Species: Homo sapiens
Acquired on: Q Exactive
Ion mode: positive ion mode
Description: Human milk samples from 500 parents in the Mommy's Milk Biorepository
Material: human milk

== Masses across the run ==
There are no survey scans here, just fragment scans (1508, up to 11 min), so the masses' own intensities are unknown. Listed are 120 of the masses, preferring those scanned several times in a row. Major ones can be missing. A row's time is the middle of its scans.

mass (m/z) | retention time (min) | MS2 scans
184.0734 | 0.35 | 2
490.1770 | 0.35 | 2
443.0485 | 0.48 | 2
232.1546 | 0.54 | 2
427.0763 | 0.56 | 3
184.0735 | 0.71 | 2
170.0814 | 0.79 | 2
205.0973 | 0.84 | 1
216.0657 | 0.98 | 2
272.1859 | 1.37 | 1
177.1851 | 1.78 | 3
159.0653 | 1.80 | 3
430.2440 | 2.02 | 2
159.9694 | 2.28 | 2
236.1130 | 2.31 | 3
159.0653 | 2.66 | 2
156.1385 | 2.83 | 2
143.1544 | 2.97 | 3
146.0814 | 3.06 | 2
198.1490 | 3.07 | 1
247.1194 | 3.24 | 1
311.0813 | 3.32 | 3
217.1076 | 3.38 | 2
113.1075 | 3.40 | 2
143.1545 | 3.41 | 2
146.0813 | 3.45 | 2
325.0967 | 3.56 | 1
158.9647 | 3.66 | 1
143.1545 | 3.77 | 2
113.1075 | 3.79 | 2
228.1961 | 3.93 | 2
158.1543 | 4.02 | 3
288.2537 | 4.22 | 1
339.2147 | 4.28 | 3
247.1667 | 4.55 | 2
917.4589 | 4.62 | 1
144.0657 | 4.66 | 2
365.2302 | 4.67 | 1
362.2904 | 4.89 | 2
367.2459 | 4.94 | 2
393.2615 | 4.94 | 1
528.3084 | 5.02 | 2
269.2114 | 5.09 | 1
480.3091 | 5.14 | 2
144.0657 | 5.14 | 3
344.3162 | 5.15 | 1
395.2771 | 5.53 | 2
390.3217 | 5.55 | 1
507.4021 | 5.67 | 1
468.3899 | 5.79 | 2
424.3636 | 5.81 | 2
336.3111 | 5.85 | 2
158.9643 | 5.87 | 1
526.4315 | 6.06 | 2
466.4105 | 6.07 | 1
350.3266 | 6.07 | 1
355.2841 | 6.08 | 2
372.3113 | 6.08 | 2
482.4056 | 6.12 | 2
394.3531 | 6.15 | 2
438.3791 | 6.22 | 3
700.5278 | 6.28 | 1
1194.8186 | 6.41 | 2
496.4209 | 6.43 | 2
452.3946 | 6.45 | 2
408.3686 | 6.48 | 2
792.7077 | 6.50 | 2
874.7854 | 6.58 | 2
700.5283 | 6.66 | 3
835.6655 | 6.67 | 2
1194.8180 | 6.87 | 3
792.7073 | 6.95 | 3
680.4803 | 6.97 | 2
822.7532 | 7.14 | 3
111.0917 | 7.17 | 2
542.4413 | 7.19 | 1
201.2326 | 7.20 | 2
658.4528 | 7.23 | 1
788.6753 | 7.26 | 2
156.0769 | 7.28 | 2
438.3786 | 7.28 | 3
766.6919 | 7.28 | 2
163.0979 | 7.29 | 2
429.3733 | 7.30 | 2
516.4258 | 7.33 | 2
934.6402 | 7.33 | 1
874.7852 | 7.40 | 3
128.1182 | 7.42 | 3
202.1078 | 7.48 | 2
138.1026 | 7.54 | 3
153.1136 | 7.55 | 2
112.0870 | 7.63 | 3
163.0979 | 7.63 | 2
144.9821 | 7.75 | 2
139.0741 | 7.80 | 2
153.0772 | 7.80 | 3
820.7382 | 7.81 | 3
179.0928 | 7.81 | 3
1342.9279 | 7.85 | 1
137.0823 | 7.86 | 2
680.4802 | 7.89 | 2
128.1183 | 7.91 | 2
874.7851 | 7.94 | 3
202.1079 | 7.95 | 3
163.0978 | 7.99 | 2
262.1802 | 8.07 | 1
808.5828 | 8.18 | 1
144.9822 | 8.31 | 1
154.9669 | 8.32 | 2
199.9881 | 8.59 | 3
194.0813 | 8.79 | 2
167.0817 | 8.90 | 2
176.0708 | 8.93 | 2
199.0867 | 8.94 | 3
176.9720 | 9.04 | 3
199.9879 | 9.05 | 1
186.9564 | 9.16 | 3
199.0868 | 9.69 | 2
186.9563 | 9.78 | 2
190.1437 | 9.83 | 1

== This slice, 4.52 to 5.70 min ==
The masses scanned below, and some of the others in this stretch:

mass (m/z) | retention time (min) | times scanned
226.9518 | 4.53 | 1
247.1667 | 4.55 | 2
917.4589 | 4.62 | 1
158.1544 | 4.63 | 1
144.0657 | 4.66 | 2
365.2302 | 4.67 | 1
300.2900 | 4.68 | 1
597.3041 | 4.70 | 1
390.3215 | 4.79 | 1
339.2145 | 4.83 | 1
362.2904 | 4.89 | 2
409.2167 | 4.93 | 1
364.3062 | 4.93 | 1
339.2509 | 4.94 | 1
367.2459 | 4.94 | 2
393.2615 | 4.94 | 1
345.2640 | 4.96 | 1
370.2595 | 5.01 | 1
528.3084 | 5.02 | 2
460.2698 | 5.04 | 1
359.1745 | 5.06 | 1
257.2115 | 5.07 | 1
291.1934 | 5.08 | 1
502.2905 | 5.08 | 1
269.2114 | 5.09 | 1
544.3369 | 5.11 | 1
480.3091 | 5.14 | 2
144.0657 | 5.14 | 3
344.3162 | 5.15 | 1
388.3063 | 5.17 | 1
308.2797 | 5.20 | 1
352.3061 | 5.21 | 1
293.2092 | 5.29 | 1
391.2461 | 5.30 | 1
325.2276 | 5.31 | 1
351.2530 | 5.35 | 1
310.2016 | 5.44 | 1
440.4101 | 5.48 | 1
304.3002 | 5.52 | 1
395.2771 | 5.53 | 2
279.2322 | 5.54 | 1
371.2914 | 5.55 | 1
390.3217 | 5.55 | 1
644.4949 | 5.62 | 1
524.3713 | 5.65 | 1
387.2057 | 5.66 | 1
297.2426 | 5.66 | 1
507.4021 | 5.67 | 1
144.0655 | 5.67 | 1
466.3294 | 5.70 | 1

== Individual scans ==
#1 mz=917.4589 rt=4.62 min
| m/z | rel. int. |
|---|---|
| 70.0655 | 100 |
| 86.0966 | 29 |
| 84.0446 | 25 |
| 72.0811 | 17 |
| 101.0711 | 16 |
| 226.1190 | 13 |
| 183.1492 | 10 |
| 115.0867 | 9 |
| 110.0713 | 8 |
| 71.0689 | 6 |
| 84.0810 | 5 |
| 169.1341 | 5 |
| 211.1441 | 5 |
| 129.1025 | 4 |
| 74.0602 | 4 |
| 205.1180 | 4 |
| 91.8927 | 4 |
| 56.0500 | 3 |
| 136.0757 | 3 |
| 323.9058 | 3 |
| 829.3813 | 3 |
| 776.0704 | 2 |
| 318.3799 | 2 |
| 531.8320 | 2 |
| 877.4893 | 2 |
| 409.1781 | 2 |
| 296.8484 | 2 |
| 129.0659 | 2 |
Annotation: Low-mass fragments fit 115.0867 C5H11N2O+, 110.0713 C5H8N3+, 101.0711 C4H9N2O+, 86.0966 C5H12N+, 84.0810 C5H10N+, 84.0446 C4H6NO+, 72.0811 C4H10N+, 70.0655 C4H8N+. Often a marker: 86.0966 (leucine or isoleucine immonium), 84.0446 (glutamate or glutamine fragment), 70.0655 (proline immonium); isomers are possible. Formula: undetermined. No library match.

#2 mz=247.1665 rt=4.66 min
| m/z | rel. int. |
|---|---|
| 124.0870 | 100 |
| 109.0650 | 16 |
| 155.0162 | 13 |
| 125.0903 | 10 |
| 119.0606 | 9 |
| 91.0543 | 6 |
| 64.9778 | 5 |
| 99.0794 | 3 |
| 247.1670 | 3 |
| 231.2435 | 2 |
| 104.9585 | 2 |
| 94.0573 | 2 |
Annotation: Tentative composition C12H19N6+. This scan alone may not settle the call. (p = 0.90).
Fragment ions:
- 247.1670 C12H19N6+ precursor
- 124.0870 C6H10N3+ loss of C6H9N3
- 119.0606 C7H7N2+ loss of C5H12N4
- 91.0543 C7H7+ loss of C5H12N6

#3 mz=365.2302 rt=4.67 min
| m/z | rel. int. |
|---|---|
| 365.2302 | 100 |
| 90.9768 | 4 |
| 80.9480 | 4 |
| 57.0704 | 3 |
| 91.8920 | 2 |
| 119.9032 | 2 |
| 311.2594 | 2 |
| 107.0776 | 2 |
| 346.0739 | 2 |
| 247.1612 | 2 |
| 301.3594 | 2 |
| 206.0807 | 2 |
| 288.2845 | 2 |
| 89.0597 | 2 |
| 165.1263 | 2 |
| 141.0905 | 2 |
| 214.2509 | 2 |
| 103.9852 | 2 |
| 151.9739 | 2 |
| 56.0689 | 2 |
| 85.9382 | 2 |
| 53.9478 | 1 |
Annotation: Tentative composition C19H34NaO5+. Another ion of the same compound would help confirm this.

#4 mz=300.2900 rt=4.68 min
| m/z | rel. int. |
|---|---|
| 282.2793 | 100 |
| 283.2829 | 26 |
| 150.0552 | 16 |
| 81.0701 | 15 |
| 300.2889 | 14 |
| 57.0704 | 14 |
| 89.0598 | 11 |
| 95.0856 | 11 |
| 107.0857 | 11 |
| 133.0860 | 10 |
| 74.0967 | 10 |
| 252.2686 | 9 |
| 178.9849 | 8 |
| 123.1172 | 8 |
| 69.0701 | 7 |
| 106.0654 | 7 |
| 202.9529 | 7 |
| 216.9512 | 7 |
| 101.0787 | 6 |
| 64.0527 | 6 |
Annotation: Ion C18H38NO2+, likely [M+H]+ of C18H37NO2; structure open. (p = 0.82).
Fragment ions:
- 300.2889 C18H38NO2+ precursor
- 282.2793 C18H36NO+ loss of H2O
- 252.2686 C17H34N+ loss of CH4O2
- 123.1172 C9H15+
- 107.0857 C8H11+
- 95.0856 C7H11+
- 81.0701 C6H9+
- 74.0967 C4H12N+
- 69.0701 C5H9+
- 57.0704 C4H9+

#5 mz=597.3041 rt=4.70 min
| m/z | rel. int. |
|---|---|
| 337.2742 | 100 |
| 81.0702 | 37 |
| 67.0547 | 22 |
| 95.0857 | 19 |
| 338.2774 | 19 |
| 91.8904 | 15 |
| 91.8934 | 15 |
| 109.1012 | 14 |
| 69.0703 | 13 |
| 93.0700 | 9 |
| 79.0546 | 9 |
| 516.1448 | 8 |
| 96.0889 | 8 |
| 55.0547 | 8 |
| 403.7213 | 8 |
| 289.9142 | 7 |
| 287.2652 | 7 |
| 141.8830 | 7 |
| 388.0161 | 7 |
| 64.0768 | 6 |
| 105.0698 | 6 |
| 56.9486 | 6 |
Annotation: A weak lead: LPI 18:2, C27H49O12P, [M+H]+. (p = 0.62).
Fragment ions:
- 337.2742 C21H37O3+
- 109.1012 C8H13+
- 105.0698 C8H9+
- 95.0857 C7H11+
- 93.0700 C7H9+
- 81.0702 C6H9+
- 79.0546 C6H7+
- 69.0703 C5H9+
- 67.0547 C5H7+
- 55.0547 C4H7+

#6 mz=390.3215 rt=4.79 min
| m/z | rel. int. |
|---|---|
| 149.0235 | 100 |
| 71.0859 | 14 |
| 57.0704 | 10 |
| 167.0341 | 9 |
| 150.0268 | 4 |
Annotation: Ion C21H44NO5+, likely [M+NH4]+ of C21H40O5; structure open.

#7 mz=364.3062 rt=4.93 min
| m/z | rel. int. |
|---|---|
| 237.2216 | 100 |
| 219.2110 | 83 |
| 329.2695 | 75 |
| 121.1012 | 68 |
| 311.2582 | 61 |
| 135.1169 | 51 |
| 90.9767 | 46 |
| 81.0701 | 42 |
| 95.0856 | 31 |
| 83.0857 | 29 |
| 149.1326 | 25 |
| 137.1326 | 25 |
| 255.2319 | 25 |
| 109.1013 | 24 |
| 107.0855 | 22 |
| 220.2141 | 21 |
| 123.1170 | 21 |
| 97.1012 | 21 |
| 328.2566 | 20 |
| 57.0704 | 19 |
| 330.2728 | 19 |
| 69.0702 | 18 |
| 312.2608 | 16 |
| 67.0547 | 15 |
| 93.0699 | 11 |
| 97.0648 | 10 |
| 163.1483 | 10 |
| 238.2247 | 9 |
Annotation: A weak lead: MG 16:0;O, C19H38O5, [M+NH4]+. (p = 0.59).
Fragment ions:
- 329.2695 C19H37O4+ loss of H2O + NH3
- 311.2582 C19H35O3+ loss of 2 H2O + NH3
- 255.2319 C16H31O2+
- 237.2216 C16H29O+
- 219.2110 C16H27+
- 163.1483 C12H19+
- 149.1326 C11H17+
- 137.1326 C10H17+
- 135.1169 C10H15+
- 123.1170 C9H15+
- 121.1012 C9H13+
- 109.1013 C8H13+
- 107.0855 C8H11+
- 97.1012 C7H13+
- 97.0648 C6H9O+
- 95.0856 C7H11+
- 93.0699 C7H9+
- 83.0857 C6H11+
- 81.0701 C6H9+
- 69.0702 C5H9+
- 67.0547 C5H7+
- 57.0704 C4H9+

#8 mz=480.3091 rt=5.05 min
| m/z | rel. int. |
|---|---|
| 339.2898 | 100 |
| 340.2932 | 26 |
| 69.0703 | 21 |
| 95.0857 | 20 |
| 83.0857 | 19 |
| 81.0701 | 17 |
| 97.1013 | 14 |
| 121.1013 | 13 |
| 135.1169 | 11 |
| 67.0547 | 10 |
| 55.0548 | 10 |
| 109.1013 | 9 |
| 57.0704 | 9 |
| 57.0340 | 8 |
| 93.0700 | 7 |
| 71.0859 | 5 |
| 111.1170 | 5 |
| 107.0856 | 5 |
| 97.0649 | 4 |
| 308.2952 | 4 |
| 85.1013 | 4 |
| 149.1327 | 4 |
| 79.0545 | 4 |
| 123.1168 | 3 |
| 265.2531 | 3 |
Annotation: LPE 18:1, C23H46NO7P, [M+H]+; lysophosphatidylethanolamine by its class-specific fragments. The chain is known only by its carbons and double bonds.
Fragment ions:
- 339.2898 C21H39O3+ loss of C2H8NO4P
- 308.2952 C20H38NO+ loss of C3H9O6P
- 135.1169 C10H15+
- 121.1013 C9H13+
- 111.1170 C8H15+
- 109.1013 C8H13+
- 107.0856 C8H11+
- 97.1013 C7H13+
- 97.0649 C6H9O+
- 95.0857 C7H11+
- 93.0700 C7H9+
- 85.1013 C6H13+
- 83.0857 C6H11+
- 81.0701 C6H9+
- 71.0859 C5H11+
- 69.0703 C5H9+
- 67.0547 C5H7+
- 57.0704 C4H9+
- 57.0340 C3H5O+
- 55.0548 C4H7+

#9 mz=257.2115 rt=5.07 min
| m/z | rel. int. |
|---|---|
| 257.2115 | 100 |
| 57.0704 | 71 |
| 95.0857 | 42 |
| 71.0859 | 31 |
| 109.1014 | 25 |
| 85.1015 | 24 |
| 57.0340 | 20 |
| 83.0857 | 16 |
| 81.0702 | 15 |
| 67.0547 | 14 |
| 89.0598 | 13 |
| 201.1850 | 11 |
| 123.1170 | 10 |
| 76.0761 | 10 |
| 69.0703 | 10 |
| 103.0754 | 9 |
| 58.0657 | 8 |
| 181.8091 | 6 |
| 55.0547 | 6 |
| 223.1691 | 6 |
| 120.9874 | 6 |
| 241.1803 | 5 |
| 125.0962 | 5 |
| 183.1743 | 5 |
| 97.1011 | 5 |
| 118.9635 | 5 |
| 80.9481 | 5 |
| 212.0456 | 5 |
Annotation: Probably MG 12:0, C15H30O4, as [M+H-H2O]+. (p = 0.70).
Fragment ions:
- 257.2115 C15H29O3+ precursor
- 241.1803 C14H25O3+ loss of CH4
- 223.1691 C14H23O2+
- 201.1850 C12H25O2+ loss of C3H4O
- 183.1743 C12H23O+ loss of C3H6O2
- 125.0962 C8H13O+ loss of C7H16O2
- 123.1170 C9H15+ loss of C6H14O3
- 109.1014 C8H13+ loss of C7H16O3
- 103.0754 C5H11O2+ loss of C10H18O
- 97.1011 C7H13+ loss of C8H16O3
- 95.0857 C7H11+ loss of C8H18O3
- 85.1015 C6H13+ loss of C9H16O3
- 83.0857 C6H11+ loss of C9H18O3
- 81.0702 C6H9+ loss of C9H20O3
- 71.0859 C5H11+ loss of C10H18O3
- 69.0703 C5H9+ loss of C10H20O3
- 67.0547 C5H7+ loss of C10H22O3
- 57.0704 C4H9+
- 57.0340 C3H5O+
- 55.0547 C4H7+

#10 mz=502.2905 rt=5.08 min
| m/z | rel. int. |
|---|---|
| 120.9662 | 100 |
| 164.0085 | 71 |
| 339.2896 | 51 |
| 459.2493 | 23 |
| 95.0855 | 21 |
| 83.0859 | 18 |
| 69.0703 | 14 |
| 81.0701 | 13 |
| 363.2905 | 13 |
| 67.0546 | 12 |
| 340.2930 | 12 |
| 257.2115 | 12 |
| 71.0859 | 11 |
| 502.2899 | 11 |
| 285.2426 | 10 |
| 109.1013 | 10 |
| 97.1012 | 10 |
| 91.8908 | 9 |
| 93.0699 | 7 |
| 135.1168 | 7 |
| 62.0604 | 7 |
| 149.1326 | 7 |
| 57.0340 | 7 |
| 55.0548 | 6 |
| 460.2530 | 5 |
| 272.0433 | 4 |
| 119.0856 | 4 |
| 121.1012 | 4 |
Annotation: Elutes with scan 8, and together they fit one molecule, C23H46NO7P, as [M+H]+ there and [M+Na]+ here. The ion is then C23H46NNaO7P+.
Fragment ions:
- 502.2899 C23H46NNaO7P+ precursor
- 459.2493 C21H41NaO7P+ loss of C2H5N
- 339.2896 C21H39O3+ loss of C2H7NNaO4P
- 285.2426 C17H33O3+
- 257.2115 C15H29O3+
- 164.0085 C2H8NNaO4P+
- 149.1326 C11H17+
- 135.1168 C10H15+
- 121.1012 C9H13+
- 119.0856 C9H11+
- 109.1013 C8H13+
- 97.1012 C7H13+
- 95.0855 C7H11+
- 93.0699 C7H9+
- 83.0859 C6H11+
- 81.0701 C6H9+
- 71.0859 C5H11+
- 69.0703 C5H9+
- 67.0546 C5H7+
- 62.0604 C2H8NO+
- 57.0340 C3H5O+
- 55.0548 C4H7+

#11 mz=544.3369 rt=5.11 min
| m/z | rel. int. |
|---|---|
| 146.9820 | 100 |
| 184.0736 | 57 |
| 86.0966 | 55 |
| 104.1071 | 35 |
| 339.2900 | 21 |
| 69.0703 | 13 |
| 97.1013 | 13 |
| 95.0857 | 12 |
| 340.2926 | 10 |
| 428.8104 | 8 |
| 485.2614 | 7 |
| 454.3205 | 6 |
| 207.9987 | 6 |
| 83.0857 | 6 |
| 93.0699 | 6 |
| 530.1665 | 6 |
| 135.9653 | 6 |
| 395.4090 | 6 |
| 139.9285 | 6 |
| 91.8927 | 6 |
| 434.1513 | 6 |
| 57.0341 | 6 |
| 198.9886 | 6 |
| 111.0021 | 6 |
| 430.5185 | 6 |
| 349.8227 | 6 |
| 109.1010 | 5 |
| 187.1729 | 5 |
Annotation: Probably LPC 18:1, C26H52NO7P, as [M+Na]+. (p = 0.86).
Fragment ions:
- 339.2900 C21H39O3+
- 207.9987 C3H8NNaO6P+
- 146.9820 C2H5NaO4P+
- 109.1010 C8H13+
- 104.1071 C5H14NO+
- 97.1013 C7H13+
- 95.0857 C7H11+
- 93.0699 C7H9+
- 86.0966 C5H12N+
- 83.0857 C6H11+
- 69.0703 C5H9+
- 57.0341 C3H5O+

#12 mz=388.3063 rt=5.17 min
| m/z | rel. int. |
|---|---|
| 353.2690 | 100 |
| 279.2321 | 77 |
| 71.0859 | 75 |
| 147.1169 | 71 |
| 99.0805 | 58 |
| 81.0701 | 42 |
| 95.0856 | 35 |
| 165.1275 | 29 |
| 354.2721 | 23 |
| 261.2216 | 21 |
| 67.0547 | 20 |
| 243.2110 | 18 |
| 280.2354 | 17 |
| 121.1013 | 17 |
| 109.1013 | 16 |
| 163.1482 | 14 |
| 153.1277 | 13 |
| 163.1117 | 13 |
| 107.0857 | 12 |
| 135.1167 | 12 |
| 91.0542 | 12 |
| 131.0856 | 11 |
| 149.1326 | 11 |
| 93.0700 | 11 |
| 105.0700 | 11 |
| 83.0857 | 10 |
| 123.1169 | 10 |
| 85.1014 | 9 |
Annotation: Ion C21H42NO5+, likely [M+NH4]+ of C21H38O5; structure open. (p = 0.97).
Fragment ions:
- 353.2690 C21H37O4+ loss of H2O + NH3
- 279.2321 C18H31O2+
- 261.2216 C18H29O+
- 243.2110 C18H27+
- 165.1275 C11H17O+
- 163.1482 C12H19+
- 163.1117 C11H15O+
- 153.1277 C10H17O+
- 149.1326 C11H17+
- 147.1169 C11H15+
- 135.1167 C10H15+
- 131.0856 C10H11+
- 123.1169 C9H15+
- 121.1013 C9H13+
- 109.1013 C8H13+
- 107.0857 C8H11+
- 105.0700 C8H9+
- 99.0805 C6H11O+
- 95.0856 C7H11+
- 93.0700 C7H9+
- 91.0542 C7H7+
- 85.1014 C6H13+
- 83.0857 C6H11+
- 81.0701 C6H9+
- 71.0859 C5H11+
- 67.0547 C5H7+

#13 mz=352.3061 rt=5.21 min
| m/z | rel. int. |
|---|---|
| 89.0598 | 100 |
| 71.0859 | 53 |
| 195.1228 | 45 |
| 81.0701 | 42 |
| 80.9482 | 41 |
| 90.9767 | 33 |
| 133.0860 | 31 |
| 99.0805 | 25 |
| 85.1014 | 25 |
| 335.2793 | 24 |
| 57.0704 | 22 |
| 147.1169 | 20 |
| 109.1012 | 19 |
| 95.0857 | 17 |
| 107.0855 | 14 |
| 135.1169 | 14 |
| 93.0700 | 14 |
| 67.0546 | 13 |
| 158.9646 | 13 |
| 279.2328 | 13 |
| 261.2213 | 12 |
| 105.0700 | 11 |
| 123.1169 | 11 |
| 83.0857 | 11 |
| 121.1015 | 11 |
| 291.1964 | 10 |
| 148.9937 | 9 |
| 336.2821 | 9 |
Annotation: Tentative composition C18H42NO5+. (p = 0.64).
Fragment ions:
- 335.2793 C18H39O5+ loss of NH3
- 195.1228 C8H19O5+ loss of C10H23N
- 147.1169 C11H15+
- 135.1169 C10H15+
- 123.1169 C9H15+
- 121.1015 C9H13+
- 109.1012 C8H13+
- 107.0855 C8H11+
- 105.0700 C8H9+
- 99.0805 C6H11O+
- 95.0857 C7H11+
- 93.0700 C7H9+
- 85.1014 C6H13+
- 83.0857 C6H11+
- 81.0701 C6H9+
- 71.0859 C5H11+
- 67.0546 C5H7+
- 57.0704 C4H9+
Candidates for C18H38O5 [M+NH4]+, with the chance of each:
- 2-[2-[2-(2-decoxyethoxy)ethoxy]ethoxy]ethanol, CCCCCCCCCCOCCOCCOCCOCCO, p=0.43
- not listed, p=0.57

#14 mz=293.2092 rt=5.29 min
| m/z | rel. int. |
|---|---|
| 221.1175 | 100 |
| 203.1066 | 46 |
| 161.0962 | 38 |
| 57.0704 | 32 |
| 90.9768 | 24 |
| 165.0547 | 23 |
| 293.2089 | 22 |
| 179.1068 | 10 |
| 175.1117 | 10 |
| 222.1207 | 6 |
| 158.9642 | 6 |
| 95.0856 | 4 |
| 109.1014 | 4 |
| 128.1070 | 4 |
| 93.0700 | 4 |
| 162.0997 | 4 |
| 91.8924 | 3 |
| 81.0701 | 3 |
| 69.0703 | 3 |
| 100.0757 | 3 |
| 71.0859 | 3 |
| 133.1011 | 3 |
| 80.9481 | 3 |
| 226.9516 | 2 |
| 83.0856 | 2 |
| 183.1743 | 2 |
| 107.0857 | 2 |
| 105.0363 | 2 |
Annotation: The ion is C16H30NaO3+. Another ion of the same compound would help confirm this. Some main peaks are unassigned, so the spectrum may be mixed.

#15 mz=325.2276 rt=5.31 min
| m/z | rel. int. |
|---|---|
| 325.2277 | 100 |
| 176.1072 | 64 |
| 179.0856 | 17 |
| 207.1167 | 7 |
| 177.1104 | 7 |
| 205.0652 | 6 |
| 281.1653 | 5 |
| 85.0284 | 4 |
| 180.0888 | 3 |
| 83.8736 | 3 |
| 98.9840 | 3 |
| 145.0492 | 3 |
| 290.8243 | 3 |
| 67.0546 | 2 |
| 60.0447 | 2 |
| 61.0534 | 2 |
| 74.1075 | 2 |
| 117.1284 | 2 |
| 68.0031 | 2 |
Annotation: The ion is C21H29N2O+. This scan alone may not settle the call. (p = 0.98).
Fragment ions:
- 325.2277 C21H29N2O+ precursor
- 281.1653 C18H21N2O+ loss of C3H8
- 207.1167 C16H15+ loss of C5H14N2O
- 179.0856 C14H11+ loss of C7H18N2O
- 176.1072 C11H14NO+ loss of C10H15N

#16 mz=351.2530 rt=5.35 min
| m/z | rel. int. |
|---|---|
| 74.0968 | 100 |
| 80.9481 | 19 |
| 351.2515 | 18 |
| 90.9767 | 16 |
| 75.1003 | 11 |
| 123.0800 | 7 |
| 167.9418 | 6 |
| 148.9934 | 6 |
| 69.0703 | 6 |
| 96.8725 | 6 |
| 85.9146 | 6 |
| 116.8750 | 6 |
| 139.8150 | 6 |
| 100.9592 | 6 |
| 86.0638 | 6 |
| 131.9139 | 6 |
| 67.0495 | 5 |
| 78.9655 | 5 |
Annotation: The ion is C21H35O4+. This scan alone may not settle the call. Some main peaks are unassigned, so the spectrum may be mixed.

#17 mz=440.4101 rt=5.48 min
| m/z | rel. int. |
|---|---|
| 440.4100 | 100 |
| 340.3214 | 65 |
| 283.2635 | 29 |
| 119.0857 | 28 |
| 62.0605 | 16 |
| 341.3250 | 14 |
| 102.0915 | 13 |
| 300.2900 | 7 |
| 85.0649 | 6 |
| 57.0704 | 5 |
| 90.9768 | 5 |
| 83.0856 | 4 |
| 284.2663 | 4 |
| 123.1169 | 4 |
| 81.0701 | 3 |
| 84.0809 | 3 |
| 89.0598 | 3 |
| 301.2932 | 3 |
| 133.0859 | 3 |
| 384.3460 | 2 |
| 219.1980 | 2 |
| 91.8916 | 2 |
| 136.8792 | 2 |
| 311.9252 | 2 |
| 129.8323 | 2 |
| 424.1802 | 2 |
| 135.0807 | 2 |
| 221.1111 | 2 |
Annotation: Ion C27H54NO3+, likely [M+H]+ of C27H53NO3; structure open. (p = 0.86).
Fragment ions:
- 440.4100 C27H54NO3+ precursor
- 340.3214 C21H42NO2+ loss of C6H12O
- 300.2900 C18H38NO2+ loss of C9H16O
- 283.2635 C18H35O2+ loss of C9H19NO
- 123.1169 C9H15+
- 119.0857 C9H11+
- 102.0915 C5H12NO+
- 85.0649 C5H9O+
- 84.0809 C5H10N+
- 83.0856 C6H11+
- 81.0701 C6H9+
- 62.0605 C2H8NO+
- 57.0704 C4H9+

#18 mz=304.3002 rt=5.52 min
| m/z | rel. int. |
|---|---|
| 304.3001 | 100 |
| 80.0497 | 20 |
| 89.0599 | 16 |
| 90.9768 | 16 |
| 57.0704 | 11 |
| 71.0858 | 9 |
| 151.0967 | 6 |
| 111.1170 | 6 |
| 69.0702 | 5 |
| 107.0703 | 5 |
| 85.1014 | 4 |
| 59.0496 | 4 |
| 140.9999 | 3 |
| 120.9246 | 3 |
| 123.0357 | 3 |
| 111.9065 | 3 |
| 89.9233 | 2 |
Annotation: Cetylpyridinium, CCCCCCCCCCCCCCCC[n+]1ccccc1 or a close isomer (C21H38N, [M]+).

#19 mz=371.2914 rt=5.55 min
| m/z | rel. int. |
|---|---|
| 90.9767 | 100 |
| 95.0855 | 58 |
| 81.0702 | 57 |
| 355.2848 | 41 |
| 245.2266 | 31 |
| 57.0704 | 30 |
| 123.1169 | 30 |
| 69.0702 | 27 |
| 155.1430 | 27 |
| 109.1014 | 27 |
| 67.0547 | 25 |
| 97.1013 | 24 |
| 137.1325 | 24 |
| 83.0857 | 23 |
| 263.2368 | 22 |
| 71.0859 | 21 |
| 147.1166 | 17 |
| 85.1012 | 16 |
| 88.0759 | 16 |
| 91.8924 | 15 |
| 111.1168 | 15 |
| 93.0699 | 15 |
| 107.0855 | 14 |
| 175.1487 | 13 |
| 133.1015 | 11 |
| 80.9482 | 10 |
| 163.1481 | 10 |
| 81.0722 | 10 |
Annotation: Low-mass fragments fit 163.1481 C12H19+, 155.1430 C10H19O+, 147.1166 C11H15+, 137.1325 C10H17+, 133.1015 C10H13+, 123.1169 C9H15+, 111.1168 C8H15+, 109.1014 C8H13+, 107.0855 C8H11+, 97.1013 C7H13+, 95.0855 C7H11+, 93.0699 C7H9+, 88.0759 C4H10NO+, 85.1012 C6H13+, 83.0857 C6H11+, 81.0702 C6H9+, 71.0859 C5H11+, 69.0702 C5H9+, 67.0547 C5H7+. Formula: undetermined. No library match.

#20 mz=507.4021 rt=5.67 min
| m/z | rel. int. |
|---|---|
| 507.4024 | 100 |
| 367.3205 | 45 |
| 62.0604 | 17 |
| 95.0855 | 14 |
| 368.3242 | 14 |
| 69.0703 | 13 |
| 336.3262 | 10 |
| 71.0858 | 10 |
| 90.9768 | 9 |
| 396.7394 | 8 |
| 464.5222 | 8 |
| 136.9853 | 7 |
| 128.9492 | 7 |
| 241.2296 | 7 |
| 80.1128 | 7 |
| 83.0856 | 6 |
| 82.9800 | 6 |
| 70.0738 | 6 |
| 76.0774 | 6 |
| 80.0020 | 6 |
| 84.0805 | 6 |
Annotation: Low-mass fragments fit 95.0855 C7H11+, 84.0805 C5H10N+, 83.0856 C6H11+, 71.0858 C5H11+, 69.0703 C5H9+, 62.0604 C2H8NO+. Formula: undetermined. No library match.

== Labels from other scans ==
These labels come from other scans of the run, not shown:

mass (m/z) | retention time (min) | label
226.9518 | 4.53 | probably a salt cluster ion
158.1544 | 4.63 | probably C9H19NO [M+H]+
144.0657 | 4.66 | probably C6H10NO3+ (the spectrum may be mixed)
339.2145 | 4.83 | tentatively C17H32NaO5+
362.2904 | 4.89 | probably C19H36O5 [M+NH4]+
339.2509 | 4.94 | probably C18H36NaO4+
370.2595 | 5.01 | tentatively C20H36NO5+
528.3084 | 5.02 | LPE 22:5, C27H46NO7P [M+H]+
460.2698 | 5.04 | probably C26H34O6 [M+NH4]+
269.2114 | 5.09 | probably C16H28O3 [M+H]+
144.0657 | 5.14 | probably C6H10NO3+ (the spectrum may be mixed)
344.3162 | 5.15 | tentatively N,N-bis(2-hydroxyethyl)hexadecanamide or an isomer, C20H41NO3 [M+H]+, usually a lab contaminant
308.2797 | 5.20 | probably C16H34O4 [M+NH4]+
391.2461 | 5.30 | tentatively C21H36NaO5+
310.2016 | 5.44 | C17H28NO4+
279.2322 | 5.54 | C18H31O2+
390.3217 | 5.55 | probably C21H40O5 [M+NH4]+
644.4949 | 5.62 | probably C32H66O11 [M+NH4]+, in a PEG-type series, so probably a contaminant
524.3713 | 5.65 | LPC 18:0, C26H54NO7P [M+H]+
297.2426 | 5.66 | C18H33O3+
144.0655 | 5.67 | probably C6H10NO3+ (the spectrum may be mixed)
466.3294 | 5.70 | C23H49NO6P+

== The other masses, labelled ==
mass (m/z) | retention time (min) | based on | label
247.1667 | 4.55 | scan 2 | tentatively C12H19N6+
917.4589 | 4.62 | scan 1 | unlabelled
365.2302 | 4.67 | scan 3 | tentatively C19H34NaO5+
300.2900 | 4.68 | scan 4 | probably C18H37NO2 [M+H]+
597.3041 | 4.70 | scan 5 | tentatively LPI 18:2, C27H49O12P [M+H]+
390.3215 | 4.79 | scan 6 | probably C21H40O5 [M+NH4]+
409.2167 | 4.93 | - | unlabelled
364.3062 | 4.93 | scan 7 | tentatively MG 16:0;O, C19H38O5 [M+NH4]+
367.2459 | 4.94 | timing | probably [M+Na]+ of the molecule that gives 362.2904 (C19H36O5)
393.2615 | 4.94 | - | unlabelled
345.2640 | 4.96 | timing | probably [M+H]+ of the molecule that gives 362.2904 (C19H36O5)
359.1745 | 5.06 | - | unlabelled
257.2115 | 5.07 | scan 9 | likely MG 12:0, C15H30O4 [M+H-H2O]+
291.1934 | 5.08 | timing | probably [M+Na]+ of the molecule that gives 269.2114 (C16H28O3)
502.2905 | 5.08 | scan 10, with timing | probably [M+Na]+ of the molecule that gives 480.3091 (LPE 18:1)
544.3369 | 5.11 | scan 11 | likely LPC 18:1, C26H52NO7P [M+Na]+
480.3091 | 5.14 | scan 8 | LPE 18:1, C23H46NO7P [M+H]+
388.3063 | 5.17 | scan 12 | probably C21H38O5 [M+NH4]+
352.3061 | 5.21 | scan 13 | tentatively C18H42NO5+
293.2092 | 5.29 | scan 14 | probably C16H30NaO3+ (the spectrum may be mixed)
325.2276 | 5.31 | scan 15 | probably C21H29N2O+
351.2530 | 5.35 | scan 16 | probably C21H35O4+ (the spectrum may be mixed)
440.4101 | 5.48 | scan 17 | probably C27H53NO3 [M+H]+
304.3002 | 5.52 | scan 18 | likely Cetylpyridinium or an isomer, C21H38N [M]+, usually a lab contaminant
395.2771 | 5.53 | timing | probably [M+Na]+ of the molecule that gives 390.3217 (C21H40O5)
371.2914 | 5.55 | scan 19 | unlabelled
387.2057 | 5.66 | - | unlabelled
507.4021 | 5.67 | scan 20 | unlabelled

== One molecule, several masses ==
- At 4.89 min, 3 masses probably come from one molecule, C19H36O5: 362.2904 [M+NH4]+, 345.2640 [M+H]+ and 367.2459 [M+Na]+.
- At 5.09 min, 2 masses probably come from one molecule, C16H28O3: 269.2114 [M+H]+ and 291.1934 [M+Na]+.
- At 5.14 min, 2 masses probably come from one molecule, LPE 18:1 (C23H46NO7P): 480.3091 [M+H]+ and 502.2905 [M+Na]+.
- At 5.55 min, 2 masses probably come from one molecule, C21H40O5: 390.3217 [M+NH4]+ and 395.2771 [M+Na]+.